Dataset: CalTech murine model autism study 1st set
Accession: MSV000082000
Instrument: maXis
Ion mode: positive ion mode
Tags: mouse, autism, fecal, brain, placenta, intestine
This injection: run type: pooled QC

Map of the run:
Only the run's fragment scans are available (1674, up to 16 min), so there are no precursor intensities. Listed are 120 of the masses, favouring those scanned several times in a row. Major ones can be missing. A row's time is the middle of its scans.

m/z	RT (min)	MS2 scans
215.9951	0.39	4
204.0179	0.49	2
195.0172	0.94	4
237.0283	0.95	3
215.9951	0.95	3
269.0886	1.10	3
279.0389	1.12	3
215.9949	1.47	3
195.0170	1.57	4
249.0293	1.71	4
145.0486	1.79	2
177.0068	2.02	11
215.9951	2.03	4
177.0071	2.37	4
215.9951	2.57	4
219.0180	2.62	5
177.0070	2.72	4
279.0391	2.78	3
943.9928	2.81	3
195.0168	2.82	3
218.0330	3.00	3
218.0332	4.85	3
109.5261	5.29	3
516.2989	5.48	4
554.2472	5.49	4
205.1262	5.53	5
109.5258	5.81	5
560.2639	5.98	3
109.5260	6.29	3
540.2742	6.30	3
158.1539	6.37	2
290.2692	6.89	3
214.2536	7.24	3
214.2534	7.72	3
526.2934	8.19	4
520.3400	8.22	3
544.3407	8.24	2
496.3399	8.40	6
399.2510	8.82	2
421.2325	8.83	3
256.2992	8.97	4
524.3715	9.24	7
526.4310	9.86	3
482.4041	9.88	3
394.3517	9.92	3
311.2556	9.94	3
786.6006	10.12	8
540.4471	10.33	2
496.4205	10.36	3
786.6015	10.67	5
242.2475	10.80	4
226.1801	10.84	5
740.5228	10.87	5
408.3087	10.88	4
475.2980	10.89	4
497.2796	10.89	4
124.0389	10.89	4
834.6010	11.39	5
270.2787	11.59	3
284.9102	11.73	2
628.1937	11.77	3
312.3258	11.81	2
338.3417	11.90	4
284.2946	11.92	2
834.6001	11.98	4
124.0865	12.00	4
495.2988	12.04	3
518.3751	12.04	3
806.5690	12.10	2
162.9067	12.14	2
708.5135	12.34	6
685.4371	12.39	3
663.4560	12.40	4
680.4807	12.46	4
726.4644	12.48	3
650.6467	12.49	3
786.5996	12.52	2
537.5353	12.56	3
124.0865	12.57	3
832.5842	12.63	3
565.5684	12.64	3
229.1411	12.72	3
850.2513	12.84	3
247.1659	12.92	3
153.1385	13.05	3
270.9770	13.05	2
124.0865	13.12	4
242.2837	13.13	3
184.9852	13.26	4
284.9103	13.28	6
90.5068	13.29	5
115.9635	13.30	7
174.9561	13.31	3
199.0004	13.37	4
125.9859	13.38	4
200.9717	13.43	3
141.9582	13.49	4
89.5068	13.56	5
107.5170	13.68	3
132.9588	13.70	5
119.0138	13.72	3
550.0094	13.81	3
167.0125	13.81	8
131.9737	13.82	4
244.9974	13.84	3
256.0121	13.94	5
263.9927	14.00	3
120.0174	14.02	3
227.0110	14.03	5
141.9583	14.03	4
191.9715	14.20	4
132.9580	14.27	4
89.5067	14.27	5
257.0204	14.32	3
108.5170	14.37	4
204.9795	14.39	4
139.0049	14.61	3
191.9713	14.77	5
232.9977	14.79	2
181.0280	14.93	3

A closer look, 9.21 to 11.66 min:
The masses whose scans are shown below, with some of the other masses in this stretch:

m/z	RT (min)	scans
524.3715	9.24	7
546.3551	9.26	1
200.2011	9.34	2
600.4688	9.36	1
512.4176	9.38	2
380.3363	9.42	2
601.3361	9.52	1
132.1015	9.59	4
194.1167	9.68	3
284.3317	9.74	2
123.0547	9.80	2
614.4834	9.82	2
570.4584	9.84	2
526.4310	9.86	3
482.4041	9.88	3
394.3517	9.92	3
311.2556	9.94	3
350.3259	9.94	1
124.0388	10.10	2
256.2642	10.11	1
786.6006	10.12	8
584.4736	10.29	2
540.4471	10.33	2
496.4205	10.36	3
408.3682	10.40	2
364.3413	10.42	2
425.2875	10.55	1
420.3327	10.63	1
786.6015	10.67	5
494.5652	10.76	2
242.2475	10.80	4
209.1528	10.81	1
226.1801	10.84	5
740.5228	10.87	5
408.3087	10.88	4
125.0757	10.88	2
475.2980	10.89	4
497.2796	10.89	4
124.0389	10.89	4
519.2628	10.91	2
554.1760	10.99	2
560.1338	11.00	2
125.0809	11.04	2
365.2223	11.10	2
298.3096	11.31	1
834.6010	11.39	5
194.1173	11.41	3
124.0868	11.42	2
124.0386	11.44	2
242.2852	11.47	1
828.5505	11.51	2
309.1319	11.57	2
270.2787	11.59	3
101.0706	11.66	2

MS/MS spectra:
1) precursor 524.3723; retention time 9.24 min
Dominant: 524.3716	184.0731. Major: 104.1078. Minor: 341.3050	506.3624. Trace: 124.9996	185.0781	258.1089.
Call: Fragments are those of a lysophosphatidylcholine. Mass fits LPC 18:0, C26H54NO7P, as [M+H]+. Branching and the place of the chain on the backbone are not determined.
Assigned peaks:
- 524.3716: C26H55NO7P+ (precursor)
- 506.3624: C26H53NO6P+ loss of H2O
- 341.3050: C21H41O3+
- 258.1089: C8H21NO6P+
- 184.0731: C5H15NO4P+
- 124.9996: C2H6O4P+
- 104.1078: C5H14NO+

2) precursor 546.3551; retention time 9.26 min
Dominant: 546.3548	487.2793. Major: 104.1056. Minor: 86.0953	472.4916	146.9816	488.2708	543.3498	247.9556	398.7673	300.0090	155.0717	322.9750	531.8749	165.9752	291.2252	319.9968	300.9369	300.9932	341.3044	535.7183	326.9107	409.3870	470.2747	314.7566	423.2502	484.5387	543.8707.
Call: Appears at about the same time as scan 1, and together they fit one molecule, C26H54NO7P, as [M+H]+ there and [M+Na]+ here. A weak lead: LPC 18:0, C26H54NO7P, [M+Na]+. (p = 0.65).
Assigned peaks:
- 546.3548: C26H54NNaO7P+ (precursor)
- 488.2708: C22H44NNaO7P+ loss of C4H10
- 487.2793: C23H45NaO7P+ loss of C3H9N
- 423.2502: C20H40O7P+
- 341.3044: C21H41O3+
- 146.9816: C2H5NaO4P+
- 104.1056: C5H14NO+
- 86.0953: C5H12N+

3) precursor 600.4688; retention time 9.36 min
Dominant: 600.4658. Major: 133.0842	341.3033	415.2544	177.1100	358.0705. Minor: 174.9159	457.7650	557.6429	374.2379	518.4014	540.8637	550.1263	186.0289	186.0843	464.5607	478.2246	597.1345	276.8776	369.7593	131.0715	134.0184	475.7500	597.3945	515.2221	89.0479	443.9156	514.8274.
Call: Ion formula C30H66NO10+; adduct and structure open. Much of the strong signal is not assigned to this ion.

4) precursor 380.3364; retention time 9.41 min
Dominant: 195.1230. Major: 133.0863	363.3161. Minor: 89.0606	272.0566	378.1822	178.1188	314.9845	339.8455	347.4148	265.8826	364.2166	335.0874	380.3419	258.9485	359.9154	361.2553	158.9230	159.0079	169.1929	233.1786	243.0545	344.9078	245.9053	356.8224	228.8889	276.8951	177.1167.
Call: [M+NH4]+ of C20H42O5; a weak lead is 3,6,9,12-Tetraoxatetracosan-1-ol, CCCCCCCCCCCCOCCOCCOCCOCCO or something close to it. (p = 0.60).
Assigned peaks:
- 195.1230: C8H19O5+

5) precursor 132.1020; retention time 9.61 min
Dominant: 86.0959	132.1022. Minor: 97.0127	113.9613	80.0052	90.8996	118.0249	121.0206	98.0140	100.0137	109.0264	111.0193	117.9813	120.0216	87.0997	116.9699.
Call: [M+H]+ of C6H13NO2; a weak lead is Leucine, CC(C)CC(N)C(=O)O or something close to it. (p = 0.58). Likely class: Carboxylic acids and derivatives. A better scan would help confirm this.
Assigned peaks:
- 132.1022: C6H14NO2+ (precursor)
- 86.0959: C5H12N+ loss of CH2O2

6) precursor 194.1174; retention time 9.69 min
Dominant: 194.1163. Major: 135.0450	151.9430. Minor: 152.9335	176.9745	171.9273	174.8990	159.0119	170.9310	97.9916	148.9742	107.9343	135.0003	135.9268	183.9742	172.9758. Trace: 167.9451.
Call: Best ion formula, uncertain: C11H16NO2+.

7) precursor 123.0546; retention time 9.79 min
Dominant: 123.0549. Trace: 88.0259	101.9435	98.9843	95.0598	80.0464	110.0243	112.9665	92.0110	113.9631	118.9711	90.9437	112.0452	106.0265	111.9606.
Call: Best ion formula, uncertain: C6H7N2O+.

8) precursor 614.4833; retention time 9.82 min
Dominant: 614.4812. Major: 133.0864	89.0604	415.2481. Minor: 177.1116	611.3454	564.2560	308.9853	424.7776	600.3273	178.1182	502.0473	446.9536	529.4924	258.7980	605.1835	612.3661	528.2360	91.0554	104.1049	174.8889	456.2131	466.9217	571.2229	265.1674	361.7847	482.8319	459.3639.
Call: Best ion formula, uncertain: C31H68NO10+.

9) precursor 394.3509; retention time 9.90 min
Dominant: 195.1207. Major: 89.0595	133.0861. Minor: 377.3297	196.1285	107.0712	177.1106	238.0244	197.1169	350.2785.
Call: Likely formula C21H44O5 ([M+NH4]+, ion C21H48NO5+). A better scan would help confirm this. (p = 0.88).
Candidates for C21H44O5 [M+NH4]+, with the chance of each:
- 2-[2-[2-(2-tridecoxyethoxy)ethoxy]ethoxy]ethanol, CCCCCCCCCCCCCOCCOCCOCCOCCO (0.23)
- 2-[2-[2-[2-(11-methyldodecoxy)ethoxy]ethoxy]ethoxy]ethanol, CC(C)CCCCCCCCCCOCCOCCOCCOCCO (0.03)
- other (0.74)
Assigned peaks:
- 195.1207: C8H19O5+

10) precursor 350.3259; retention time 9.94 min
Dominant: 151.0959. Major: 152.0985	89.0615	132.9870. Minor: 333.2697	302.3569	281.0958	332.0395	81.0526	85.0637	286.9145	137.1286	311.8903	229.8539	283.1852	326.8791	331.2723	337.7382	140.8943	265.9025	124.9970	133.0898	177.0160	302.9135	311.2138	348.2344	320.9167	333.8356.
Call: Likely formula C19H40O4 ([M+NH4]+, ion C19H44NO4+). Much of the strong signal is not assigned to this ion.

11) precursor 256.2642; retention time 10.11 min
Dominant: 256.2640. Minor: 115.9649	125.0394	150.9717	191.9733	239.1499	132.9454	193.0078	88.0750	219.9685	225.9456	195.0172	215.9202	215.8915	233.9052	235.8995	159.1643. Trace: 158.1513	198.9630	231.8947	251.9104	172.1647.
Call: Best ion formula, uncertain: C16H34NO+. A better scan would help confirm this.

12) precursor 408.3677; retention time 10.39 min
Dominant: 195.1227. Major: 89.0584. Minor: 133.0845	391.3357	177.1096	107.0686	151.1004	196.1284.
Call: Best ion formula, uncertain: C22H50NO5+. The call may need more than this one scan. (p = 0.64).
Candidates for C22H46O5 [M+NH4]+, with the chance of each:
- 2-[2-[2-(2-tetradecoxyethoxy)ethoxy]ethoxy]ethanol, CCCCCCCCCCCCCCOCCOCCOCCOCCO (0.24)
- other (0.76)
Assigned peaks:
- 195.1227: C8H19O5+

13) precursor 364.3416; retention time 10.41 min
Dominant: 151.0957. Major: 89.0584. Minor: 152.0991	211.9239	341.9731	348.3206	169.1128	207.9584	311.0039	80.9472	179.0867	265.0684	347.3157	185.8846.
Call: Best ion formula, uncertain: C20H46NO4+. (p = 0.58).
Candidates for C20H42O4 [M+NH4]+, with the chance of each:
- 2-[2-(2-tetradecoxyethoxy)ethoxy]ethanol, CCCCCCCCCCCCCCOCCOCCOCCO (0.29)
- 2-[2-(2-tetradecan-2-yloxyethoxy)ethoxy]ethanol, CCCCCCCCCCCCC(C)OCCOCCOCCO (0.04)
- other (0.67)
Assigned peaks:
- 347.3157: C20H43O4+ loss of NH3
- 151.0957: C6H15O4+

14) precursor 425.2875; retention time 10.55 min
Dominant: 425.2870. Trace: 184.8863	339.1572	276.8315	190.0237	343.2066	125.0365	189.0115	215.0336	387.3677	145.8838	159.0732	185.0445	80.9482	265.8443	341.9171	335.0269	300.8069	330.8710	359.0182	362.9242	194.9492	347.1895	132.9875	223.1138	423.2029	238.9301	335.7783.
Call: Best ion formula, uncertain: C22H42NaO6+. This ion alone may not settle the call.

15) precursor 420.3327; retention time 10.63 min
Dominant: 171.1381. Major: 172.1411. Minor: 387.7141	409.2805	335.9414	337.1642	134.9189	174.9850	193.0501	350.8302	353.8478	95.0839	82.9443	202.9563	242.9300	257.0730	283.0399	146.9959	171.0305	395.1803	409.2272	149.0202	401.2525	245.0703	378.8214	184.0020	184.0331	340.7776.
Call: [M+NH4]+ of C22H42O6; probably Triethylene glycol bis(2-ethylhexanoate), CCCCC(CC)C(=O)OCCOCCOCCOC(=O)C(CC)CCCC or a near isomer. A better scan would help confirm this. (p = 0.70).
Candidates for C22H42O6 [M+NH4]+, with the chance of each:
- Triethylene glycol bis(2-ethylhexanoate), CCCCC(CC)C(=O)OCCOCCOCCOC(=O)C(CC)CCCC (0.33)
- 2-[2-(2-octanoyloxyethoxy)ethoxy]ethyl octanoate, CCCCCCCC(=O)OCCOCCOCCOC(=O)CCCCCCC (0.03)
- other (0.64)
Assigned peaks:
- 171.1381: C10H19O2+

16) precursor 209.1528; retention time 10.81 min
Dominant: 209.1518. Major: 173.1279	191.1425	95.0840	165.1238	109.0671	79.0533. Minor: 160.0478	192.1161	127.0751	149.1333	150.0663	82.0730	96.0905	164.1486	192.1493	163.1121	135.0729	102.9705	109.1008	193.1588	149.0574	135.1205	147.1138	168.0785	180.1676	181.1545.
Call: Ion formula C13H21O2+; adduct and structure open.

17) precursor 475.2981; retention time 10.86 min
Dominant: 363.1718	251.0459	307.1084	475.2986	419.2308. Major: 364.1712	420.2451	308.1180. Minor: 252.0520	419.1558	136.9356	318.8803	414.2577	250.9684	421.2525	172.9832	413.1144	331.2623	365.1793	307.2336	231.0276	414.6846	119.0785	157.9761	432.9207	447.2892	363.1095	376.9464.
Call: Tentatively bis(2,4-ditert-butylphenyl) hydrogen phosphate, CC(C)(C)c1ccc(OP(=O)(O)Oc2ccc(C(C)(C)C)cc2C(C)(C)C)c(C(C)(C)C)c1 (C28H43O4P, [M+H]+). A better scan would help confirm this. (p = 0.53).
Candidates for C28H43O4P [M+H]+, with the chance of each:
- bis(2,4-ditert-butylphenyl) hydrogen phosphate, CC(C)(C)c1ccc(OP(=O)(O)Oc2ccc(C(C)(C)C)cc2C(C)(C)C)c(C(C)(C)C)c1 (0.53)
- bis(3,5-ditert-butylphenyl) hydrogen phosphate, CC(C)(C)c1cc(OP(=O)(O)Oc2cc(C(C)(C)C)cc(C(C)(C)C)c2)cc(C(C)(C)C)c1 (0.03)
- other (0.44)
Assigned peaks:
- 475.2986: C28H44O4P+ (precursor)
- 419.2308: C24H36O4P+ loss of C4H8
- 363.1718: C20H28O4P+
- 308.1180: C16H21O4P+•
- 307.1084: C16H20O4P+
- 251.0459: C12H12O4P+

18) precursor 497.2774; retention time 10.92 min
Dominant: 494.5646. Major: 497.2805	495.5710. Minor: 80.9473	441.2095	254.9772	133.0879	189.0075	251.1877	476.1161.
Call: Appears at about the same time as scan 17, and the two masses fit one molecule, C28H43O4P, as [M+H]+ there and [M+Na]+ here. The ion is then C28H43NaO4P+.

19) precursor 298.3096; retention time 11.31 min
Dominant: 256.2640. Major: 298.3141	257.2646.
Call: Likely formula C19H39NO ([M+H]+, ion C19H40NO+). (p = 0.99).
Assigned peaks:
- 256.2640: C16H34NO+ loss of C3H6

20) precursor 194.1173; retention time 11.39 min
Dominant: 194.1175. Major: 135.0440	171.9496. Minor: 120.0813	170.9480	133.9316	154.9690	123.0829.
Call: Likely formula C11H15NO2 ([M+H]+, ion C11H16NO2+). (p = 0.94).
Candidates for C11H15NO2 [M+H]+, with the chance of each:
- 1,3-Benzodioxolylbutanamine, CCC(N)Cc1ccc2c(c1)OCO2 (0.11)
- N-(1,3-benzodioxol-5-ylmethyl)propan-2-amine, CC(C)NCc1ccc2c(c1)OCO2 (0.03)
- other (0.86)
Assigned peaks:
- 194.1175: C11H16NO2+ (precursor)
- 135.0440: C8H7O2+ loss of C3H9N
- 120.0813: C8H10N+ loss of C3H6O2

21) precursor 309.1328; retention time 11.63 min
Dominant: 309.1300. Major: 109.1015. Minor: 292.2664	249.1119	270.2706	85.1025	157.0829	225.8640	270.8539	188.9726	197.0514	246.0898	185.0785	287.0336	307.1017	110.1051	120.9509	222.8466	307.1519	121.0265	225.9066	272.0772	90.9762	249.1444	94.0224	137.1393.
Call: Best ion formula, uncertain: C16H21O6+.

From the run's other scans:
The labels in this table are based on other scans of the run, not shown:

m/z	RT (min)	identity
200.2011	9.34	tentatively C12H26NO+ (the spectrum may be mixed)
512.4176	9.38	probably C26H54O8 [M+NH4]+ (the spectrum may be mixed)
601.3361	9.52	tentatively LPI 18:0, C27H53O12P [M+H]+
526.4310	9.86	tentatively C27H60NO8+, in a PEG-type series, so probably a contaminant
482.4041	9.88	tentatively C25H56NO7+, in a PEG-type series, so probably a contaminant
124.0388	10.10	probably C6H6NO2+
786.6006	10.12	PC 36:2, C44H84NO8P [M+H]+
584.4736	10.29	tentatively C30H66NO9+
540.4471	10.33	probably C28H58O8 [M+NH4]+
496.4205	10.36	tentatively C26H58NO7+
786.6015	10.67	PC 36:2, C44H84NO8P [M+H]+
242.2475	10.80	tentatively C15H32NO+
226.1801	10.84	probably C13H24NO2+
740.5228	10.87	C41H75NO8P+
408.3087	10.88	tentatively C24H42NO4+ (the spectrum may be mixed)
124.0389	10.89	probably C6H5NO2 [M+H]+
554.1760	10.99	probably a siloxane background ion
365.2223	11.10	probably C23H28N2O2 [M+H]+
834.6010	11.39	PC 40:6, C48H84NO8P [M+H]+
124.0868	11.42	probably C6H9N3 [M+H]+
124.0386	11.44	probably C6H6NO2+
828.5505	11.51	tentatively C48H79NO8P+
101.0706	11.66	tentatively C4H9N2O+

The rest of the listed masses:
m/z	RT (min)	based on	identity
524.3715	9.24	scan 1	LPC 18:0, C26H54NO7P [M+H]+
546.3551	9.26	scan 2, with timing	probably [M+Na]+ of the molecule that gives 524.3715 (LPC 18:0)
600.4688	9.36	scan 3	probably C30H66NO10+ (the spectrum may be mixed)
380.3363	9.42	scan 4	tentatively 3,6,9,12-Tetraoxatetracosan-1-ol or an isomer, C20H42O5 [M+NH4]+, usually a lab contaminant
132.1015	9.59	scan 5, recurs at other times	tentatively Leucine or an isomer, C6H13NO2 [M+H]+ (perhaps background, or a peak's tail)
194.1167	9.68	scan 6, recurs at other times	tentatively C11H16NO2+ (perhaps background, or a peak's tail)
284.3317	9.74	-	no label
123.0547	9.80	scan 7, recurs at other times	tentatively C6H7N2O+ (perhaps background, or a peak's tail)
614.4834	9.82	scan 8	tentatively C31H68NO10+, in a PEG-type series, so probably a contaminant
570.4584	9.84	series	probably an ethoxylated polymer, one of a series 44.026 Da apart in neutral mass
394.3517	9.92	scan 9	probably C21H44O5 [M+NH4]+, in a PEG-type series, so probably a contaminant
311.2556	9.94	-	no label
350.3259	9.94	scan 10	probably C19H40O4 [M+NH4]+ (the spectrum may be mixed), in a PEG-type series, so probably a contaminant
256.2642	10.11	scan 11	tentatively C16H34NO+
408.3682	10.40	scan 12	tentatively C22H50NO5+
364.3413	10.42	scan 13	tentatively C20H46NO4+
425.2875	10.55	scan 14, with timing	probably [M+Na]+ of the molecule that gives 420.3327 (likely Triethylene glycol bis(2-ethylhexanoate) or an isomer), usually a lab contaminant
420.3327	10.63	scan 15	likely Triethylene glycol bis(2-ethylhexanoate) or an isomer, C22H42O6 [M+NH4]+, usually a lab contaminant
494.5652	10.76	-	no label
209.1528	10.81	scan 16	probably C13H21O2+
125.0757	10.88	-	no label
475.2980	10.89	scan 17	tentatively bis(2,4-ditert-butylphenyl) hydrogen phosphate, C28H43O4P [M+H]+, usually a lab contaminant
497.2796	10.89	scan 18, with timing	probably [M+Na]+ of the molecule that gives 475.2980 (C28H43O4P), usually a lab contaminant
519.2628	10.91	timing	probably [M+2Na-H]+ of the molecule that gives 475.2980 (C28H43O4P), usually a lab contaminant
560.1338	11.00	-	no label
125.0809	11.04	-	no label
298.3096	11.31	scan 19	probably C19H39NO [M+H]+
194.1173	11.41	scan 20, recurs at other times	probably C11H15NO2 [M+H]+ (perhaps background, or a peak's tail)
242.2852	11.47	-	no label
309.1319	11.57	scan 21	tentatively C16H21O6+
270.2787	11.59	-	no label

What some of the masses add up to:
- At 9.24 min, 2 masses probably come from one molecule, LPC 18:0 (C26H54NO7P): 524.3715 [M+H]+ and 546.3551 [M+Na]+.
- At 10.63 min, 2 masses probably come from one molecule, likely Triethylene glycol bis(2-ethylhexanoate) or an isomer (C22H42O6), usually a lab contaminant: 420.3327 [M+NH4]+ and 425.2875 [M+Na]+.
- At 10.89 min, 3 masses probably come from one molecule, tentatively bis(2,4-ditert-butylphenyl) hydrogen phosphate (C28H43O4P), usually a lab contaminant: 475.2980 [M+H]+, 497.2796 [M+Na]+ and 519.2628 [M+2Na-H]+.